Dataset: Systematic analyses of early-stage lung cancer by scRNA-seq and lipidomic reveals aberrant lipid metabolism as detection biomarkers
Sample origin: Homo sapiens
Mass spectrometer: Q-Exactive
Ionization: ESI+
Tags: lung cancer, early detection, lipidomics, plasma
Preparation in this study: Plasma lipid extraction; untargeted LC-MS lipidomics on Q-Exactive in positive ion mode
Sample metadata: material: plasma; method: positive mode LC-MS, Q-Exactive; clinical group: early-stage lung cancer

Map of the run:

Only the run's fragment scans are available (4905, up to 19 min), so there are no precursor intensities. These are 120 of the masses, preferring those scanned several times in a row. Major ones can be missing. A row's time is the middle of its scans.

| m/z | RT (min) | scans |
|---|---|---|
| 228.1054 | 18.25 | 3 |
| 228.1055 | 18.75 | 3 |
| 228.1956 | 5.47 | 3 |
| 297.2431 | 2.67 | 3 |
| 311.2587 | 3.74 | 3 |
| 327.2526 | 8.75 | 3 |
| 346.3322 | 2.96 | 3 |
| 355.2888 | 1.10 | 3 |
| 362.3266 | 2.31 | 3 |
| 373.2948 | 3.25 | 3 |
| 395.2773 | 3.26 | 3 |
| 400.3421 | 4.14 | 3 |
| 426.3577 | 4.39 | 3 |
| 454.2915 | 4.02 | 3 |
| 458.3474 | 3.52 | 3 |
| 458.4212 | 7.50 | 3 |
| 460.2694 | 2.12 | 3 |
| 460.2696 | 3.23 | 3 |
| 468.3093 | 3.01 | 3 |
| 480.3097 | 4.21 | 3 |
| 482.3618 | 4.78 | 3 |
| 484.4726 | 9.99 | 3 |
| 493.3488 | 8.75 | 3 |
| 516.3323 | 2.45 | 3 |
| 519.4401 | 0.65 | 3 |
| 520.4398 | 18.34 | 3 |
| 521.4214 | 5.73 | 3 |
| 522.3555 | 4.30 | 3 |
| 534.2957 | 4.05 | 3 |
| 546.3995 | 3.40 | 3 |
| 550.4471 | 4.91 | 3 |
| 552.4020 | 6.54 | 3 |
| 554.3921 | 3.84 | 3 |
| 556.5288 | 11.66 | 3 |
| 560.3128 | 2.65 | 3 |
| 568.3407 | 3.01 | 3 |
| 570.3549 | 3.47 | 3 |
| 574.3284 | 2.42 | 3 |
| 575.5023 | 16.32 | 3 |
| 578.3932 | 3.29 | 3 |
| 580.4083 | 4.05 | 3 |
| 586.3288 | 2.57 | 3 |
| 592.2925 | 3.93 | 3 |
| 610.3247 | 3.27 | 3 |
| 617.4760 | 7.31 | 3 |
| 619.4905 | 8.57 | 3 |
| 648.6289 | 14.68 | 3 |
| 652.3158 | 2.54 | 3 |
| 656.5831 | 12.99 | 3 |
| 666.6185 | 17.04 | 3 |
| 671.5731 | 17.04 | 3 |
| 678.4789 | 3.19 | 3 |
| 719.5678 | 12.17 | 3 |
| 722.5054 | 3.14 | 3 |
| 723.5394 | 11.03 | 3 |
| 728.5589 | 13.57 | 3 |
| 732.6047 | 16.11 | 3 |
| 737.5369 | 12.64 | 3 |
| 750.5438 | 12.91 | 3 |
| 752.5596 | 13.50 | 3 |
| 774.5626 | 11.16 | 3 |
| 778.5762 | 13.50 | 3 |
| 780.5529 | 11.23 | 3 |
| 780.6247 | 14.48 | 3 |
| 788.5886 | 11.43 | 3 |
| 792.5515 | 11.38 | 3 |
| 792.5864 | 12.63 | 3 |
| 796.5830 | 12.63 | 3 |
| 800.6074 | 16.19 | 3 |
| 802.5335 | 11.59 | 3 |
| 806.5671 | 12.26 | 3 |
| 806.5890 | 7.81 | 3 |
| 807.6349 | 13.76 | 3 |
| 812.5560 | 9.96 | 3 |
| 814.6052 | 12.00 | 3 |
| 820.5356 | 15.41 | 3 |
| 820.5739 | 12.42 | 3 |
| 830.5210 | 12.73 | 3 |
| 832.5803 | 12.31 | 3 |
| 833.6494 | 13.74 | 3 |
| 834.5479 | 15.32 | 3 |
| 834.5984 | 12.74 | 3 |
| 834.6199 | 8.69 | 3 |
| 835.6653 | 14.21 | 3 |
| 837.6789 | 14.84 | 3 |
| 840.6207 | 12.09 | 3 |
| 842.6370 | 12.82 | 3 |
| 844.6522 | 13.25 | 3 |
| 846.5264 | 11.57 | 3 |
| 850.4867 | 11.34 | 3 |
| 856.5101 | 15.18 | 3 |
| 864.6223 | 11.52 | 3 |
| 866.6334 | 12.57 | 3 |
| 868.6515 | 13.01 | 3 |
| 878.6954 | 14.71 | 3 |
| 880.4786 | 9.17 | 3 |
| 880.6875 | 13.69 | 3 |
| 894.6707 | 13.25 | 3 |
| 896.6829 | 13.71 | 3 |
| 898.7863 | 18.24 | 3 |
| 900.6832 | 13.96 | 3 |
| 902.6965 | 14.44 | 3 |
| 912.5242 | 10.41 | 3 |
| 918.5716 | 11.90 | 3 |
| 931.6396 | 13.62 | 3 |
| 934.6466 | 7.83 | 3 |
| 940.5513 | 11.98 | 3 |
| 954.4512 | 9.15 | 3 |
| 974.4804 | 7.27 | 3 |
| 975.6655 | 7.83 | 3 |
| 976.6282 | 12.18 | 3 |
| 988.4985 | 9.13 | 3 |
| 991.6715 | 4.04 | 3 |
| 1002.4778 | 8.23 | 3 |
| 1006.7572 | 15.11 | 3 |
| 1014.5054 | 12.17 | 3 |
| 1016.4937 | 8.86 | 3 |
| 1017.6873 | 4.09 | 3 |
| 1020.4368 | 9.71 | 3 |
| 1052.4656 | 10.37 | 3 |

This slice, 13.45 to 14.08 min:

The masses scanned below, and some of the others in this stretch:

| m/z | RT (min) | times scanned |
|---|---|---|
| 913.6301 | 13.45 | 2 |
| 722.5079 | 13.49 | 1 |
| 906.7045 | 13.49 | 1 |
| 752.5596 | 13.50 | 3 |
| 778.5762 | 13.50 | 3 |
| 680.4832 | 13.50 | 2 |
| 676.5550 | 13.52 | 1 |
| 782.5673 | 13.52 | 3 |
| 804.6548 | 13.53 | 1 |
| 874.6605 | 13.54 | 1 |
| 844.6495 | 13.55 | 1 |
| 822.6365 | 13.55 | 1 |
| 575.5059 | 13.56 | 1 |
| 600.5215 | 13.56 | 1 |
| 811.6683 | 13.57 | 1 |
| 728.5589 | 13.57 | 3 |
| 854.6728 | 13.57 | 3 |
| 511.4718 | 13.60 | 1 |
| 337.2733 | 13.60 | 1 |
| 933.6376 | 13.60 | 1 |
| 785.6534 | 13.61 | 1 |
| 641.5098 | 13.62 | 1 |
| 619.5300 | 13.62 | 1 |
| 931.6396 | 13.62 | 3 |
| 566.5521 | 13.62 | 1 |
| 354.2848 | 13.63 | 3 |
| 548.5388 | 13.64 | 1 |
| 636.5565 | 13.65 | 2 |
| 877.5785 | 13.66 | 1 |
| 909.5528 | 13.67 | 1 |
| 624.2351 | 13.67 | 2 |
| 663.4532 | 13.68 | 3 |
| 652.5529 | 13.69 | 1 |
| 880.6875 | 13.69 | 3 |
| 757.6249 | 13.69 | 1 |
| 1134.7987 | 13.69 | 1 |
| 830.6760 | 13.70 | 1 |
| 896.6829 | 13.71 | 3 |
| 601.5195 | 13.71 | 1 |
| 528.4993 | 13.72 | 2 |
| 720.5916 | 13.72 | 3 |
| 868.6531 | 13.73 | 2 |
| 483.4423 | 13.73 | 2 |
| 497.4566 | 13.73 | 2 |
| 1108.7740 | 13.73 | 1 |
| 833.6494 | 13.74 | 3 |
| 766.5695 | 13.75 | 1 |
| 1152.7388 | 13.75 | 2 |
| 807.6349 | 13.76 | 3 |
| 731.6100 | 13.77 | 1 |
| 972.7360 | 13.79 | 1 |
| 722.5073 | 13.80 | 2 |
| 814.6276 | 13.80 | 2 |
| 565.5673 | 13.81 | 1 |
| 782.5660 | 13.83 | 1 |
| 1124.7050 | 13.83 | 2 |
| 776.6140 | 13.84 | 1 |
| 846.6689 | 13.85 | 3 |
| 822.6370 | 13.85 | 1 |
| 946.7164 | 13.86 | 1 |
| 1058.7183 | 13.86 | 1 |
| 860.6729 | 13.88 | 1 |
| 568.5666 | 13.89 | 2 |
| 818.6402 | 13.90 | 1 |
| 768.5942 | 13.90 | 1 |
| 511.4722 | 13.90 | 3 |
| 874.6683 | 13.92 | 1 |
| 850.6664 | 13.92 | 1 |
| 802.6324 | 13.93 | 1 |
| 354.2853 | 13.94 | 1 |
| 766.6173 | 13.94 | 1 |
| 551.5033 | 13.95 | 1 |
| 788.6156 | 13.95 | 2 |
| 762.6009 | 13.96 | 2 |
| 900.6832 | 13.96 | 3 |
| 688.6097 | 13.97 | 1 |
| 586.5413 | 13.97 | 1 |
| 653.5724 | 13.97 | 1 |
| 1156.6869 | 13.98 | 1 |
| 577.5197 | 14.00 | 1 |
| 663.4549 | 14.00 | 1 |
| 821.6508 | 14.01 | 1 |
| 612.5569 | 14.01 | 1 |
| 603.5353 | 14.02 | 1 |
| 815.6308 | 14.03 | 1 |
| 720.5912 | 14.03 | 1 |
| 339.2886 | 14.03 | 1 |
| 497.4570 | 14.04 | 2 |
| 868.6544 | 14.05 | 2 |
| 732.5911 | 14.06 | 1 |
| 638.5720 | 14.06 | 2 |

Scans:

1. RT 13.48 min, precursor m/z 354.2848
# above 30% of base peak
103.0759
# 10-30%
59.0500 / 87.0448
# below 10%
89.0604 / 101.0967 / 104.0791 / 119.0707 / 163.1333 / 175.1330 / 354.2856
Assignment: Likely formula C17H36O6 ([M+NH4]+, ion C17H40NO6+). Class: Organooxygen compounds.
Peak assignments:
- 59.0500 = C3H7O+
- 87.0448 = C4H7O2+
- 103.0759 = C5H11O2+
- 175.1330 = C9H19O3+
- 354.2856 = precursor
Ranked candidates for C17H36O6 [M+NH4]+:
- CCCCOCCOCCOCOCCOCCOCCCC 42%
- none of these 58%

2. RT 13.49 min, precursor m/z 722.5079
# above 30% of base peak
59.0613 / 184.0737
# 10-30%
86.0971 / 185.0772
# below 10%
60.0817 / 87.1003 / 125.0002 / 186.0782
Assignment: Level 4: C41H73NO7P+.
Peak assignments:
- 86.0971 = C5H12N+
- 125.0002 = C2H6O4P+

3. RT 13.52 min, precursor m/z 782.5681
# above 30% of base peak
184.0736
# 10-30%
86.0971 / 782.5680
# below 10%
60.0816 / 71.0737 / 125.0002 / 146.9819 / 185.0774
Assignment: Ion formula C42H82NNaO8P+; adduct and structure open. Class: Glycerophospholipids.
Peak assignments:
- 60.0816 = C3H10N+
- 86.0971 = C5H12N+
- 146.9819 = C2H5NaO4P+
- 782.5680 = precursor

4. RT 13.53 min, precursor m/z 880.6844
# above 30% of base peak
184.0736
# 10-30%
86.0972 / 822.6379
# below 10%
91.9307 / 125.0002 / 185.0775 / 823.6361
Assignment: The ion is best explained as C51H95NO8P+.
Peak assignments:
- 86.0972 = C5H12N+
- 125.0002 = C2H6O4P+
- 822.6379 = C48H89NO7P+ loss of C3H6O

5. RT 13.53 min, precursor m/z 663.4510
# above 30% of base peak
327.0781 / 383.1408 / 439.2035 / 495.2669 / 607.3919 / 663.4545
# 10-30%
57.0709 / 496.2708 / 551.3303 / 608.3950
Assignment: [M+H]+ of C42H63O4P. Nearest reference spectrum Tris(2,4-di-tert-butylphenyl)phosphate, CC(C)(C)c1cc(C(C)(C)C)ccc1OP(=O)(Oc1ccc(C(C)(C)C)cc1C(C)(C)C)Oc1ccc(C(C)(C)C)cc1C(C)(C)C; the fit is partial, so an isomer is as likely.
Peak assignments:
- 327.0781 = C18H16O4P+
- 383.1408 = C22H24O4P+
- 439.2035 = C26H32O4P+
- 495.2669 = C30H40O4P+ loss of C12H24
- 551.3303 = C34H48O4P+ loss of C8H16
- 607.3919 = C38H56O4P+ loss of C4H8
- 663.4545 = precursor

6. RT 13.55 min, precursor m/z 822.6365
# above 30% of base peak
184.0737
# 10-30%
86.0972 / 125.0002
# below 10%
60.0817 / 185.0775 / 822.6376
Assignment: [M+H]+ of PC O-40:5, C48H88NO7P (rule-based lipid annotation).
Peak assignments:
- 86.0972 = C5H12N+
- 125.0002 = C2H6O4P+
- 822.6376 = precursor

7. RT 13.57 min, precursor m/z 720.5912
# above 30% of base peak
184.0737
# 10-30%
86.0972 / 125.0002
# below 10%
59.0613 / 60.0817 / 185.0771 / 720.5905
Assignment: ether phosphatidylcholine; PC O-32:0; C40H82NO7P; [M+H]+. Sum composition; the individual chains are not resolved.
Peak assignments:
- 86.0972 = C5H12N+
- 125.0002 = C2H6O4P+
- 720.5905 = precursor

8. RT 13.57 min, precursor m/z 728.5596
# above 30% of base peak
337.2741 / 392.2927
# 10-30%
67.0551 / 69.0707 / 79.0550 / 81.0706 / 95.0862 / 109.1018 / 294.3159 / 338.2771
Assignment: Ion formula C41H79NO7P+; adduct and structure open. Class: Glycerophospholipids.
Peak assignments:
- 67.0551 = C5H7+
- 69.0707 = C5H9+
- 79.0550 = C6H7+
- 81.0706 = C6H9+
- 95.0862 = C7H11+
- 109.1018 = C8H13+
- 294.3159 = C20H40N+
- 337.2741 = C21H37O3+
- 392.2927 = C20H43NO4P+

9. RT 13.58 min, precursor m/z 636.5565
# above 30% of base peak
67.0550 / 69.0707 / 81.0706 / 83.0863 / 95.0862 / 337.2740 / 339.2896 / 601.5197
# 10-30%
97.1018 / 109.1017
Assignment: Fragments are those of a diacylglycerol. Mass fits DG 18:1_18:2, C39H70O5, as [M+NH4]+.
Peak assignments:
- 67.0550 = C5H7+
- 69.0707 = C5H9+
- 81.0706 = C6H9+
- 83.0863 = C6H11+
- 95.0862 = C7H11+
- 97.1018 = C7H13+
- 109.1017 = C8H13+
- 337.2740 = C21H37O3+
- 339.2896 = C21H39O3+
- 601.5197 = C39H69O4+ loss of H2O + NH3

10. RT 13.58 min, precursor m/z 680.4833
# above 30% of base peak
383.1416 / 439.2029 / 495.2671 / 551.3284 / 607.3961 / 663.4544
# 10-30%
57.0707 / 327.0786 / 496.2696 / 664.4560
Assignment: Ion formula C42H67NO4P+; adduct and structure open.
Peak assignments:
- 57.0707 = C4H9+
- 327.0786 = C18H16O4P+
- 383.1416 = C22H24O4P+
- 439.2029 = C26H32O4P+
- 495.2671 = C30H40O4P+ loss of C12H27N
- 551.3284 = C34H48O4P+ loss of C8H19N
- 607.3961 = C38H56O4P+ loss of C4H11N
- 663.4544 = C42H64O4P+ loss of NH3

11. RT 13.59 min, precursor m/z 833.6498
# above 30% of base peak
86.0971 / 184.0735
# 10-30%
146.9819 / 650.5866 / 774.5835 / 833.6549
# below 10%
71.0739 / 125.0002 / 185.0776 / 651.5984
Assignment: Ion formula C47H91N2NaO6P+; adduct and structure open. Class: Sphingolipids.
Peak assignments:
- 86.0971 = C5H12N+
- 774.5835 = C44H82NNaO6P+ loss of C3H9N
- 833.6549 = precursor

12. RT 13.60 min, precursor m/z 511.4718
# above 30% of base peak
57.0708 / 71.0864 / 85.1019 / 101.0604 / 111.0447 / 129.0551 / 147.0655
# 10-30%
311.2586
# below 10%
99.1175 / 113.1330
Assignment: Ion formula C32H63O4+; adduct and structure open. Class: Fatty Acyls.
Peak assignments:
- 57.0708 = C4H9+
- 71.0864 = C5H11+
- 85.1019 = C6H13+
- 99.1175 = C7H15+
- 101.0604 = C5H9O2+
- 111.0447 = C6H7O2+
- 113.1330 = C8H17+
- 129.0551 = C6H9O3+
- 147.0655 = C6H11O4+
- 311.2586 = C19H35O3+

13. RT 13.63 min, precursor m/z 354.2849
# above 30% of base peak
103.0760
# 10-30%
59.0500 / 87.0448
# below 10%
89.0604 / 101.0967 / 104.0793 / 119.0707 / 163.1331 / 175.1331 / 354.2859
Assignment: Likely formula C17H36O6 ([M+NH4]+, ion C17H40NO6+). Class: Organooxygen compounds.
Peak assignments:
- 59.0500 = C3H7O+
- 87.0448 = C4H7O2+
- 103.0760 = C5H11O2+
- 175.1331 = C9H19O3+
- 354.2859 = precursor
Ranked candidates for C17H36O6 [M+NH4]+:
- CCCCOCCOCCOCOCCOCCOCCCC 42%
- none of these 58%

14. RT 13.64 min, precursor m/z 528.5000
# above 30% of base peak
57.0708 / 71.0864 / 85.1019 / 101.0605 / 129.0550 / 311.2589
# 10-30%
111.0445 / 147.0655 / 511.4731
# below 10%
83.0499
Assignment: Likely formula C32H62O4 ([M+NH4]+, ion C32H66NO4+). Class: Fatty Acyls.
Peak assignments:
- 57.0708 = C4H9+
- 71.0864 = C5H11+
- 83.0499 = C5H7O+
- 85.1019 = C6H13+
- 101.0605 = C5H9O2+
- 111.0445 = C6H7O2+
- 129.0550 = C6H9O3+
- 147.0655 = C6H11O4+
- 511.4731 = C32H63O4+ loss of NH3
Ranked candidates for C32H62O4 [M+NH4]+:
- bis(11-methyldodecyl) hexanedioate, CC(C)CCCCCCCCCCOC(=O)CCCCC(=O)OCCCCCCCCCCC(C)C 23%
- ditridecyl hexanedioate, CCCCCCCCCCCCCOC(=O)CCCCC(=O)OCCCCCCCCCCCCC 6%
- bis(3-butylnonyl) hexanedioate, CCCCCCC(CCCC)CCOC(=O)CCCCC(=O)OCCC(CCCC)CCCCCC 5%
- none of these 66%

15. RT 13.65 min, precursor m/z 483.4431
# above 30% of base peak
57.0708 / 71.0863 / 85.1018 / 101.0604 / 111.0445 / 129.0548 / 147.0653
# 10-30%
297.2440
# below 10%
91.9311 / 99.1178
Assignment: Likely formula C30H58O4 ([M+H]+, ion C30H59O4+). Class: Fatty Acyls.
Peak assignments:
- 57.0708 = C4H9+
- 71.0863 = C5H11+
- 85.1018 = C6H13+
- 99.1178 = C7H15+
- 101.0604 = C5H9O2+
- 111.0445 = C6H7O2+
- 129.0548 = C6H9O3+
- 147.0653 = C6H11O4+
- 297.2440 = C18H33O3+ loss of C12H26O
Ranked candidates for C30H58O4 [M+H]+:
- bis(10-methylundecyl) hexanedioate, CC(C)CCCCCCCCCOC(=O)CCCCC(=O)OCCCCCCCCCC(C)C 24%
- didodecyl hexanedioate, CCCCCCCCCCCCOC(=O)CCCCC(=O)OCCCCCCCCCCCC 9%
- bis(2-ethyldecyl) hexanedioate, CCCCCCCCC(CC)COC(=O)CCCCC(=O)OCC(CC)CCCCCCCC 5%
- bis(2-butyloctyl) hexanedioate, CCCCCCC(CCCC)COC(=O)CCCCC(=O)OCC(CCCC)CCCCCC 4%
- none of these 58%

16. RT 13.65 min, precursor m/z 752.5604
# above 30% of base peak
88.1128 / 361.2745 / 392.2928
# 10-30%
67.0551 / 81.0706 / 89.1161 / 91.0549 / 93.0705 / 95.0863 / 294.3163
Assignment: Ion formula C43H79NO7P+; adduct and structure open. Class: Glycerophospholipids.
Peak assignments:
- 67.0551 = C5H7+
- 81.0706 = C6H9+
- 88.1128 = C5H14N+
- 91.0549 = C7H7+
- 93.0705 = C7H9+
- 95.0863 = C7H11+
- 294.3163 = C20H40N+
- 361.2745 = C23H37O3+
- 392.2928 = C20H43NO4P+

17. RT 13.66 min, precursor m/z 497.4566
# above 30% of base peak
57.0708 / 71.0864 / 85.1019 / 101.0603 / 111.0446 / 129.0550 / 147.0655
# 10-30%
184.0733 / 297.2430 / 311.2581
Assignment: Ion formula C31H61O4+; adduct and structure open.
Peak assignments:
- 57.0708 = C4H9+
- 71.0864 = C5H11+
- 85.1019 = C6H13+
- 101.0603 = C5H9O2+
- 111.0446 = C6H7O2+
- 129.0550 = C6H9O3+
- 147.0655 = C6H11O4+
- 297.2430 = C18H33O3+
- 311.2581 = C19H35O3+ loss of C12H26O

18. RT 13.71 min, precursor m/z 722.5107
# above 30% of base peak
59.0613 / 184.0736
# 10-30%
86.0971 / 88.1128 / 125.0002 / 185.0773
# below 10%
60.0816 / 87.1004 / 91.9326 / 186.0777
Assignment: The ion is best explained as C41H73NO7P+.
Peak assignments:
- 60.0816 = C3H10N+
- 86.0971 = C5H12N+
- 88.1128 = C5H14N+
- 125.0002 = C2H6O4P+

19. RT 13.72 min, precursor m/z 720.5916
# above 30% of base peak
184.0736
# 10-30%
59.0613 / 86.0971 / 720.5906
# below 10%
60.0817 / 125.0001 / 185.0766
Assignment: [M+H]+ of PC O-32:0, C40H82NO7P (rule-based lipid annotation).
Peak assignments:
- 86.0971 = C5H12N+
- 125.0001 = C2H6O4P+
- 720.5906 = precursor

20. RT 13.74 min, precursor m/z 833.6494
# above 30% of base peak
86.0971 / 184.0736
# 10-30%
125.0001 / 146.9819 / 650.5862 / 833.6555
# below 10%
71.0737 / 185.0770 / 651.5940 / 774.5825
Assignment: Ion formula C47H91N2NaO6P+; adduct and structure open.
Peak assignments:
- 86.0971 = C5H12N+
- 774.5825 = C44H82NNaO6P+ loss of C3H9N
- 833.6555 = precursor

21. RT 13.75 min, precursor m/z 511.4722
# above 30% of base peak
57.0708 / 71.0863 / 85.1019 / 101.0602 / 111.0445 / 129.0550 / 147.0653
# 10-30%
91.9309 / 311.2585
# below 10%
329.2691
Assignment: Ion formula C32H63O4+; adduct and structure open. Class: Fatty Acyls.
Peak assignments:
- 57.0708 = C4H9+
- 71.0863 = C5H11+
- 85.1019 = C6H13+
- 101.0602 = C5H9O2+
- 111.0445 = C6H7O2+
- 129.0550 = C6H9O3+
- 147.0653 = C6H11O4+
- 311.2585 = C19H35O3+
- 329.2691 = C19H37O4+ loss of C13H26

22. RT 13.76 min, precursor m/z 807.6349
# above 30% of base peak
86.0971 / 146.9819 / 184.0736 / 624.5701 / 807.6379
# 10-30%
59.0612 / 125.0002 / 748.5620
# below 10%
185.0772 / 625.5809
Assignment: Ion formula C45H89N2NaO6P+; adduct and structure open. Class: Sphingolipids.
Peak assignments:
- 59.0612 = C2H7N2+
- 86.0971 = C5H12N+
- 748.5620 = C42H80NNaO6P+ loss of C3H9N
- 807.6379 = precursor

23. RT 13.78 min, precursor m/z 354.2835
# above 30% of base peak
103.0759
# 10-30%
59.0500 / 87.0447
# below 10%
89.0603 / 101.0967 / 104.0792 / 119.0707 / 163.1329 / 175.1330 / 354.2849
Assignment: Likely formula C17H36O6 ([M+NH4]+, ion C17H40NO6+). Class: Organooxygen compounds.
Peak assignments:
- 59.0500 = C3H7O+
- 87.0447 = C4H7O2+
- 103.0759 = C5H11O2+
- 175.1330 = C9H19O3+
- 354.2849 = precursor
Ranked candidates for C17H36O6 [M+NH4]+:
- CCCCOCCOCCOCOCCOCCOCCCC 42%
- none of these 58%

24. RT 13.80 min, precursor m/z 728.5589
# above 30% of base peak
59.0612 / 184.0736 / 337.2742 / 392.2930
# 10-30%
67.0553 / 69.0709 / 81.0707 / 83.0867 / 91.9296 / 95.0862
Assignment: Likely formula C41H78NO7P ([M+H]+, ion C41H79NO7P+). Class: Glycerophospholipids.
Peak assignments:
- 67.0553 = C5H7+
- 69.0709 = C5H9+
- 81.0707 = C6H9+
- 83.0867 = C6H11+
- 95.0862 = C7H11+
- 337.2742 = C21H37O3+
- 392.2930 = C20H43NO4P+

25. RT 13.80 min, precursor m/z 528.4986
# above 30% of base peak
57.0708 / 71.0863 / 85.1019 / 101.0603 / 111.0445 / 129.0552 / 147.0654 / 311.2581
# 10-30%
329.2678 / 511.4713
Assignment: Likely formula C32H62O4 ([M+NH4]+, ion C32H66NO4+). Class: Fatty Acyls.
Peak assignments:
- 57.0708 = C4H9+
- 71.0863 = C5H11+
- 85.1019 = C6H13+
- 101.0603 = C5H9O2+
- 111.0445 = C6H7O2+
- 129.0552 = C6H9O3+
- 147.0654 = C6H11O4+
- 329.2678 = C19H37O4+ loss of C13H29N
- 511.4713 = C32H63O4+ loss of NH3
Ranked candidates for C32H62O4 [M+NH4]+:
- bis(11-methyldodecyl) hexanedioate, CC(C)CCCCCCCCCCOC(=O)CCCCC(=O)OCCCCCCCCCCC(C)C 23%
- ditridecyl hexanedioate, CCCCCCCCCCCCCOC(=O)CCCCC(=O)OCCCCCCCCCCCCC 6%
- bis(3-butylnonyl) hexanedioate, CCCCCCC(CCCC)CCOC(=O)CCCCC(=O)OCCC(CCCC)CCCCCC 5%
- none of these 66%

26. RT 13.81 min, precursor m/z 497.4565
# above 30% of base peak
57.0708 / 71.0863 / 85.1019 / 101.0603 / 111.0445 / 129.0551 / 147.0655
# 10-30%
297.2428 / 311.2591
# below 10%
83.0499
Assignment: Ion formula C31H61O4+; adduct and structure open. Class: Fatty Acyls.
Peak assignments:
- 57.0708 = C4H9+
- 71.0863 = C5H11+
- 83.0499 = C5H7O+
- 85.1019 = C6H13+
- 101.0603 = C5H9O2+
- 111.0445 = C6H7O2+
- 129.0551 = C6H9O3+
- 147.0655 = C6H11O4+
- 297.2428 = C18H33O3+
- 311.2591 = C19H35O3+ loss of C12H26O

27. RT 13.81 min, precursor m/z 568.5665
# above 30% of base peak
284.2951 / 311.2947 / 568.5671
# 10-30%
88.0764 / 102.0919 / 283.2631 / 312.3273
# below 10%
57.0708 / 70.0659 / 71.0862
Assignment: Ion formula C36H74NO3+; adduct and structure open. Class: Fatty Acyls.
Peak assignments:
- 57.0708 = C4H9+
- 71.0862 = C5H11+
- 283.2631 = C18H35O2+
- 284.2951 = C18H38NO+
- 311.2947 = C20H39O2+
- 312.3273 = C20H42NO+
- 568.5671 = precursor

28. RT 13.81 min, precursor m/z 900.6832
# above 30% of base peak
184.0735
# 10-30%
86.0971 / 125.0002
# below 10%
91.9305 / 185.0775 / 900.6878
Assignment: Ion formula C54H95NO7P+; adduct and structure open. Class: Glycerophospholipids.
Peak assignments:
- 86.0971 = C5H12N+
- 125.0002 = C2H6O4P+
- 900.6878 = precursor

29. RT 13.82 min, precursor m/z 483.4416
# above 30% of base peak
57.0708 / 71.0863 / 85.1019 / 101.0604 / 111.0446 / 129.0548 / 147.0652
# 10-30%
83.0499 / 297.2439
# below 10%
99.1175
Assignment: Likely formula C30H58O4 ([M+H]+, ion C30H59O4+). Class: Fatty Acyls.
Peak assignments:
- 57.0708 = C4H9+
- 71.0863 = C5H11+
- 83.0499 = C5H7O+
- 85.1019 = C6H13+
- 99.1175 = C7H15+
- 101.0604 = C5H9O2+
- 111.0446 = C6H7O2+
- 129.0548 = C6H9O3+
- 147.0652 = C6H11O4+
- 297.2439 = C18H33O3+ loss of C12H26O
Ranked candidates for C30H58O4 [M+H]+:
- bis(10-methylundecyl) hexanedioate, CC(C)CCCCCCCCCOC(=O)CCCCC(=O)OCCCCCCCCCC(C)C 24%
- didodecyl hexanedioate, CCCCCCCCCCCCOC(=O)CCCCC(=O)OCCCCCCCCCCCC 9%
- bis(2-ethyldecyl) hexanedioate, CCCCCCCCC(CC)COC(=O)CCCCC(=O)OCC(CC)CCCCCCCC 5%
- bis(2-butyloctyl) hexanedioate, CCCCCCC(CCCC)COC(=O)CCCCC(=O)OCC(CCCC)CCCCCC 4%
- none of these 58%

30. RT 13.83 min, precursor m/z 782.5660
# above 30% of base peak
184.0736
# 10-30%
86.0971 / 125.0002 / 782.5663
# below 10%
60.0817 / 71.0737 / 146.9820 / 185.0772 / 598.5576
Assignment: Ion formula C42H82NNaO8P+; adduct and structure open. Class: Glycerophospholipids.
Peak assignments:
- 86.0971 = C5H12N+
- 146.9820 = C2H5NaO4P+
- 782.5663 = precursor

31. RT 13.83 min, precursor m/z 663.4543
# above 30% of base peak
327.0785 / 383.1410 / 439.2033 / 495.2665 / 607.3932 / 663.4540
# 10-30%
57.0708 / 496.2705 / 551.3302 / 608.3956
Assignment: C42H63O4P, [M+H]+: Tris(2,4-di-tert-butylphenyl)phosphate or an isomer (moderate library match). CC(C)(C)c1ccc(OP(=O)(Oc2ccc(C(C)(C)C)cc2C(C)(C)C)Oc2ccc(C(C)(C)C)cc2C(C)(C)C)c(C(C)(C)C)c1. Compound class: Organic acids and derivatives / Organic phosphoric acids and derivatives.
Peak assignments:
- 327.0785 = C18H16O4P+
- 383.1410 = C22H24O4P+
- 439.2033 = C26H32O4P+
- 495.2665 = C30H40O4P+ loss of C12H24
- 551.3302 = C34H48O4P+ loss of C8H16
- 607.3932 = C38H56O4P+ loss of C4H8
- 663.4540 = precursor

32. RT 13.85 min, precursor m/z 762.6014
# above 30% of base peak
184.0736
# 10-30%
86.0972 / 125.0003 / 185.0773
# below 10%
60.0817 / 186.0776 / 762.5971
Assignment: Lipid: PC 34:0 (C42H84NO8P, [M+H]+). Sum composition; the individual chains are not resolved.
Peak assignments:
- 86.0972 = C5H12N+
- 125.0003 = C2H6O4P+
- 762.5971 = precursor

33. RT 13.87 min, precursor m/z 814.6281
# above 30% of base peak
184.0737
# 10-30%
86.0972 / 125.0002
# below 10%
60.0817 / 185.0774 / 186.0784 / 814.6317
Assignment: Fragments are those of a phosphatidylcholine. Mass fits PC 38:2, C46H88NO8P, as [M+H]+.
Peak assignments:
- 86.0972 = C5H12N+
- 125.0002 = C2H6O4P+
- 814.6317 = precursor

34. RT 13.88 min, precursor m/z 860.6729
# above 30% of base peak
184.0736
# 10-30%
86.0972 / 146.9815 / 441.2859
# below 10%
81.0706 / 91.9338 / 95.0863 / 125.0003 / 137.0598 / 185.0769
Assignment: By mass alone: 95.0863 C7H11+, 86.0972 C5H12N+, 81.0706 C6H9+.

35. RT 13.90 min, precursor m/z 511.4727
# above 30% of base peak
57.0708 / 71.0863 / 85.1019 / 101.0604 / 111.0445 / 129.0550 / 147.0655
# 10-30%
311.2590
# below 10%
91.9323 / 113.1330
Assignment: Ion formula C32H63O4+; adduct and structure open.
Peak assignments:
- 57.0708 = C4H9+
- 71.0863 = C5H11+
- 85.1019 = C6H13+
- 101.0604 = C5H9O2+
- 111.0445 = C6H7O2+
- 113.1330 = C8H17+
- 129.0550 = C6H9O3+
- 147.0655 = C6H11O4+
- 311.2590 = C19H35O3+

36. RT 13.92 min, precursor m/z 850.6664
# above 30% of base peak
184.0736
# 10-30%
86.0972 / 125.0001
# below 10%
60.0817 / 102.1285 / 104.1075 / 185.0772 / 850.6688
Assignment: [M+H]+ of PC O-42:5, C50H92NO7P (rule-based lipid annotation).
Peak assignments:
- 86.0972 = C5H12N+
- 125.0001 = C2H6O4P+
- 850.6688 = precursor

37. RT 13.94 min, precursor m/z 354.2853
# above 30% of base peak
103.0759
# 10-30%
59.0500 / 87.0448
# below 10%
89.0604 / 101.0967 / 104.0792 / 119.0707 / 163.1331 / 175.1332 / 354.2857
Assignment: Likely formula C17H36O6 ([M+NH4]+, ion C17H40NO6+). Class: Organooxygen compounds.
Peak assignments:
- 59.0500 = C3H7O+
- 87.0448 = C4H7O2+
- 103.0759 = C5H11O2+
- 175.1332 = C9H19O3+
- 354.2857 = precursor
Ranked candidates for C17H36O6 [M+NH4]+:
- CCCCOCCOCCOCOCCOCCOCCCC 42%
- none of these 58%

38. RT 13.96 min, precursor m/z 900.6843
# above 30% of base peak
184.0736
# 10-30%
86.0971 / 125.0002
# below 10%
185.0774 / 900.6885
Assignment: Ion formula C54H95NO7P+; adduct and structure open. Class: Glycerophospholipids.
Peak assignments:
- 86.0971 = C5H12N+
- 125.0002 = C2H6O4P+
- 900.6885 = precursor

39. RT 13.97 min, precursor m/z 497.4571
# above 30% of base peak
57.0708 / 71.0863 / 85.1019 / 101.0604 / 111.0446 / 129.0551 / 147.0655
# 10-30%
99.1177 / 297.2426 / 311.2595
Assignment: Ion formula C31H61O4+; adduct and structure open. Class: Fatty Acyls.
Peak assignments:
- 57.0708 = C4H9+
- 71.0863 = C5H11+
- 85.1019 = C6H13+
- 99.1177 = C7H15+
- 101.0604 = C5H9O2+
- 111.0446 = C6H7O2+
- 129.0551 = C6H9O3+
- 147.0655 = C6H11O4+
- 297.2426 = C18H33O3+
- 311.2595 = C19H35O3+ loss of C12H26O

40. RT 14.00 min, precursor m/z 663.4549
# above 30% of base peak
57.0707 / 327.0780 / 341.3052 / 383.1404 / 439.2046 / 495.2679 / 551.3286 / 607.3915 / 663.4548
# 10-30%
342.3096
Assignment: Likely formula C42H63O4P ([M+H]+, ion C42H64O4P+). Class: Organic phosphoric acids and derivatives.
Peak assignments:
- 57.0707 = C4H9+
- 327.0780 = C18H16O4P+
- 383.1404 = C22H24O4P+
- 439.2046 = C26H32O4P+
- 495.2679 = C30H40O4P+ loss of C12H24
- 551.3286 = C34H48O4P+ loss of C8H16
- 607.3915 = C38H56O4P+ loss of C4H8
- 663.4548 = precursor

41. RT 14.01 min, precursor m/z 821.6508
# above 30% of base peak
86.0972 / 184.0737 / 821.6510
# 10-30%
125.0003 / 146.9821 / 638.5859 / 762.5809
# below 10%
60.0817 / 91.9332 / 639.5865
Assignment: Ion formula C46H91N2NaO6P+; adduct and structure open. Class: Sphingolipids.
Peak assignments:
- 60.0817 = C3H10N+
- 86.0972 = C5H12N+
- 762.5809 = C43H82NNaO6P+ loss of C3H9N
- 821.6510 = precursor

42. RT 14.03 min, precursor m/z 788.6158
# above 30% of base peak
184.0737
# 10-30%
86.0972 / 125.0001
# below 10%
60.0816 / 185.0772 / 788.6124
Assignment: Fragments are those of a phosphatidylcholine. Mass fits PC 36:1, C44H86NO8P, as [M+H]+.
Peak assignments:
- 86.0972 = C5H12N+
- 125.0001 = C2H6O4P+
- 788.6124 = precursor

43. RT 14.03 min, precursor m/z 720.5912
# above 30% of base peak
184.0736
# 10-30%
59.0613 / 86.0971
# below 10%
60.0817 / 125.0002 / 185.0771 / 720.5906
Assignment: Level 3: PC O-32:0 | C40H82NO7P | [M+H]+.
Peak assignments:
- 86.0971 = C5H12N+
- 125.0002 = C2H6O4P+
- 720.5906 = precursor

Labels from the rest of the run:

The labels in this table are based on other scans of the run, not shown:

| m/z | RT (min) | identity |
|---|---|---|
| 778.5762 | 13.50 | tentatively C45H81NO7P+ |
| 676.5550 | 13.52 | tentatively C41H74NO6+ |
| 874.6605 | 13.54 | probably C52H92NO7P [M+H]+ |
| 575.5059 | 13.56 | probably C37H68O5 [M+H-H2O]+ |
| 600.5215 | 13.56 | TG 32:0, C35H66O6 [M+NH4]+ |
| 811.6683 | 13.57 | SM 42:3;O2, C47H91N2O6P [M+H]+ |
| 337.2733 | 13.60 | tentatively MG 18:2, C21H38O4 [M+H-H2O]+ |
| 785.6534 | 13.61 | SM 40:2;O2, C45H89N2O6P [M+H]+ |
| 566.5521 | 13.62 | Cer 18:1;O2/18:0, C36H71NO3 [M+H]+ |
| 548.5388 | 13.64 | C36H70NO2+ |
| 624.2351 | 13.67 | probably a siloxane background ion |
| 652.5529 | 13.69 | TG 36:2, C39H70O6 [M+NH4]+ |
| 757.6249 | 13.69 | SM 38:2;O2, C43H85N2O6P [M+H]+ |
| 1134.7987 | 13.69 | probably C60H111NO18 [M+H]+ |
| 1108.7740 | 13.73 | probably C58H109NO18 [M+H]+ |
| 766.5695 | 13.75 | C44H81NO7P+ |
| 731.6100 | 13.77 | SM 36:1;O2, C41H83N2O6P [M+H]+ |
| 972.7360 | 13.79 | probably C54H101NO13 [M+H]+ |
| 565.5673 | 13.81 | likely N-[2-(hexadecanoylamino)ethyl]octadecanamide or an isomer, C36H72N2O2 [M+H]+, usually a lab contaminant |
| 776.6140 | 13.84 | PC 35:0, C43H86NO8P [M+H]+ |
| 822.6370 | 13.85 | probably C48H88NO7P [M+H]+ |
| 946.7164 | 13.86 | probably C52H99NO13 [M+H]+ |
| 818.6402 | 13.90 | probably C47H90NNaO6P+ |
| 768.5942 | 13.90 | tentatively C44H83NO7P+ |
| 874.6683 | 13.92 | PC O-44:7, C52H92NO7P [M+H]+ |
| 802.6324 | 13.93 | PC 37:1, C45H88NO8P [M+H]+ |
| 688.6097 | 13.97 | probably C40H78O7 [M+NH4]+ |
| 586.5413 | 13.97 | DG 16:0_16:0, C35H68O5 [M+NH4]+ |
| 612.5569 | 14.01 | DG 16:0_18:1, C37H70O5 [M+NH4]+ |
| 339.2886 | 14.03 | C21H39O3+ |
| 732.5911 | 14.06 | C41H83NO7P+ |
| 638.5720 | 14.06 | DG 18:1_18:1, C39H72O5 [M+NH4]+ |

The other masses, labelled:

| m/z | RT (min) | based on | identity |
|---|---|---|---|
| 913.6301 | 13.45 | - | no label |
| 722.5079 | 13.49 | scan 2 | C41H73NO7P+ |
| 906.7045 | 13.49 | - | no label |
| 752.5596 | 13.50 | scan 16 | C43H79NO7P+ |
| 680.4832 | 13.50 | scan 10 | C42H67NO4P+ |
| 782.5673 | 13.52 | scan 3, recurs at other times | C42H82NNaO8P+ (perhaps background, or a peak's tail) |
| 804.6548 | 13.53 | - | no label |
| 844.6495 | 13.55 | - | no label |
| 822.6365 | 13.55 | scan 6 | PC O-40:5, C48H88NO7P [M+H]+ |
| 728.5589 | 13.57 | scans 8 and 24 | probably C41H78NO7P [M+H]+ |
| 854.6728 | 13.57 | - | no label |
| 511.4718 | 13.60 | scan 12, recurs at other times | C32H63O4+ (perhaps background, or a peak's tail) |
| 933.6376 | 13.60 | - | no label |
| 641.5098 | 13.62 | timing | probably [M+Na]+ of the molecule that gives 636.5565 (DG 18:1_18:2) |
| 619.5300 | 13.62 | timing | probably [M+H]+ of the molecule that gives 636.5565 (DG 18:1_18:2) |
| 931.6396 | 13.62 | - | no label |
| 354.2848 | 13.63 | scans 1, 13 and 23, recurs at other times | probably C17H36O6 [M+NH4]+ (perhaps background, or a peak's tail) |
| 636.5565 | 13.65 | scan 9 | DG 18:1_18:2, C39H70O5 [M+NH4]+ |
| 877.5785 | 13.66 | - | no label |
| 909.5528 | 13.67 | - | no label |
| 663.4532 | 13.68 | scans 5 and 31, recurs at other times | tentatively Tris(2,4-di-tert-butylphenyl)phosphate or an isomer, C42H63O4P [M+H]+, usually a lab contaminant (perhaps background, or a peak's tail) |
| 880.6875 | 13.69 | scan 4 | C51H95NO8P+ |
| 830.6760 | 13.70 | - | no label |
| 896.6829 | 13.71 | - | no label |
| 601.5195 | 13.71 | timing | probably [M+H-H2O]+ of the molecule that gives 636.5565 (DG 18:1_18:2) |
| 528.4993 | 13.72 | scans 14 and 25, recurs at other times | probably C32H62O4 [M+NH4]+ (perhaps background, or a peak's tail) |
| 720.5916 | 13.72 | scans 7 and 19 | PC O-32:0, C40H82NO7P [M+H]+ |
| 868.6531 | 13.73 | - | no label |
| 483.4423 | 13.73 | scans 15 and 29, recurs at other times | probably C30H58O4 [M+H]+ (perhaps background, or a peak's tail) |
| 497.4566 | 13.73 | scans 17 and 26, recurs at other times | C31H61O4+ (perhaps background, or a peak's tail) |
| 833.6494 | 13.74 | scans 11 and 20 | C47H91N2NaO6P+ |
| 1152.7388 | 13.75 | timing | probably [M+2Na-H]+ of the molecule that gives 1108.7740 (C58H109NO18) |
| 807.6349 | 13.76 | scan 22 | C45H89N2NaO6P+ |
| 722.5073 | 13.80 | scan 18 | C41H73NO7P+ |
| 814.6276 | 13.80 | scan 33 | PC 38:2, C46H88NO8P [M+H]+ |
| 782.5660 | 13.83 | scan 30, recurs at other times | C42H82NNaO8P+ (perhaps background, or a peak's tail) |
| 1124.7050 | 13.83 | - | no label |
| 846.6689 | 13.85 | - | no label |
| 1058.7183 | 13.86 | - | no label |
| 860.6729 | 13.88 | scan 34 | no label |
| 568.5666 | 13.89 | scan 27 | C36H74NO3+ |
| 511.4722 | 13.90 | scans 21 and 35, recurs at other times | C32H63O4+ (perhaps background, or a peak's tail) |
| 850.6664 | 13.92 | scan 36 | PC O-42:5, C50H92NO7P [M+H]+ |
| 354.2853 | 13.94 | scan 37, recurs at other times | probably C17H36O6 [M+NH4]+ (perhaps background, or a peak's tail) |
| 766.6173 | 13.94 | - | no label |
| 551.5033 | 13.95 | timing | probably [M+H-H2O]+ of the molecule that gives 586.5413 (DG 16:0_16:0) |
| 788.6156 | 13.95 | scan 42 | PC 36:1, C44H86NO8P [M+H]+ |
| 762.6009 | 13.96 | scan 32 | PC 34:0, C42H84NO8P [M+H]+ |
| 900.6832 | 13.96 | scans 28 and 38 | C54H95NO7P+ |
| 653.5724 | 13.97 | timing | probably [M+H-H2O]+ of the molecule that gives 688.6097 (C40H78O7) |
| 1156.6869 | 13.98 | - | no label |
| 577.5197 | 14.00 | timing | probably [M+H-H2O]+ of the molecule that gives 612.5569 (DG 16:0_18:1) |
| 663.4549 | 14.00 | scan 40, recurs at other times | probably C42H63O4P [M+H]+ (perhaps background, or a peak's tail) |
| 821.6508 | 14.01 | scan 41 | C46H91N2NaO6P+ |
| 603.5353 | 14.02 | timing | probably [M+H-H2O]+ of the molecule that gives 638.5720 (DG 18:1_18:1) |
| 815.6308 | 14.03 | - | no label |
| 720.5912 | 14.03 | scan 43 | PC O-32:0, C40H82NO7P [M+H]+ |
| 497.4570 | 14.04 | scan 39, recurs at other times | C31H61O4+ (perhaps background, or a peak's tail) |
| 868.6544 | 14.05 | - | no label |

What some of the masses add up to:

- At 13.65 min, 4 masses probably come from one molecule, DG 18:1_18:2 (C39H70O5): 636.5565 [M+NH4]+, 619.5300 [M+H]+, 641.5098 [M+Na]+ and 601.5195 [M+H-H2O]+.
- At 13.73 min, 2 masses probably come from one molecule, C58H109NO18: 1108.7740 [M+H]+ and 1152.7388 [M+2Na-H]+.
- At 13.97 min, 2 masses probably come from one molecule, C40H78O7: 688.6097 [M+NH4]+ and 653.5724 [M+H-H2O]+.
- At 13.97 min, 2 masses probably come from one molecule, DG 16:0_16:0 (C35H68O5): 586.5413 [M+NH4]+ and 551.5033 [M+H-H2O]+.
- At 14.01 min, 2 masses probably come from one molecule, DG 16:0_18:1 (C37H70O5): 612.5569 [M+NH4]+ and 577.5197 [M+H-H2O]+.
- At 14.06 min, 2 masses probably come from one molecule, DG 18:1_18:1 (C39H72O5): 638.5720 [M+NH4]+ and 603.5353 [M+H-H2O]+.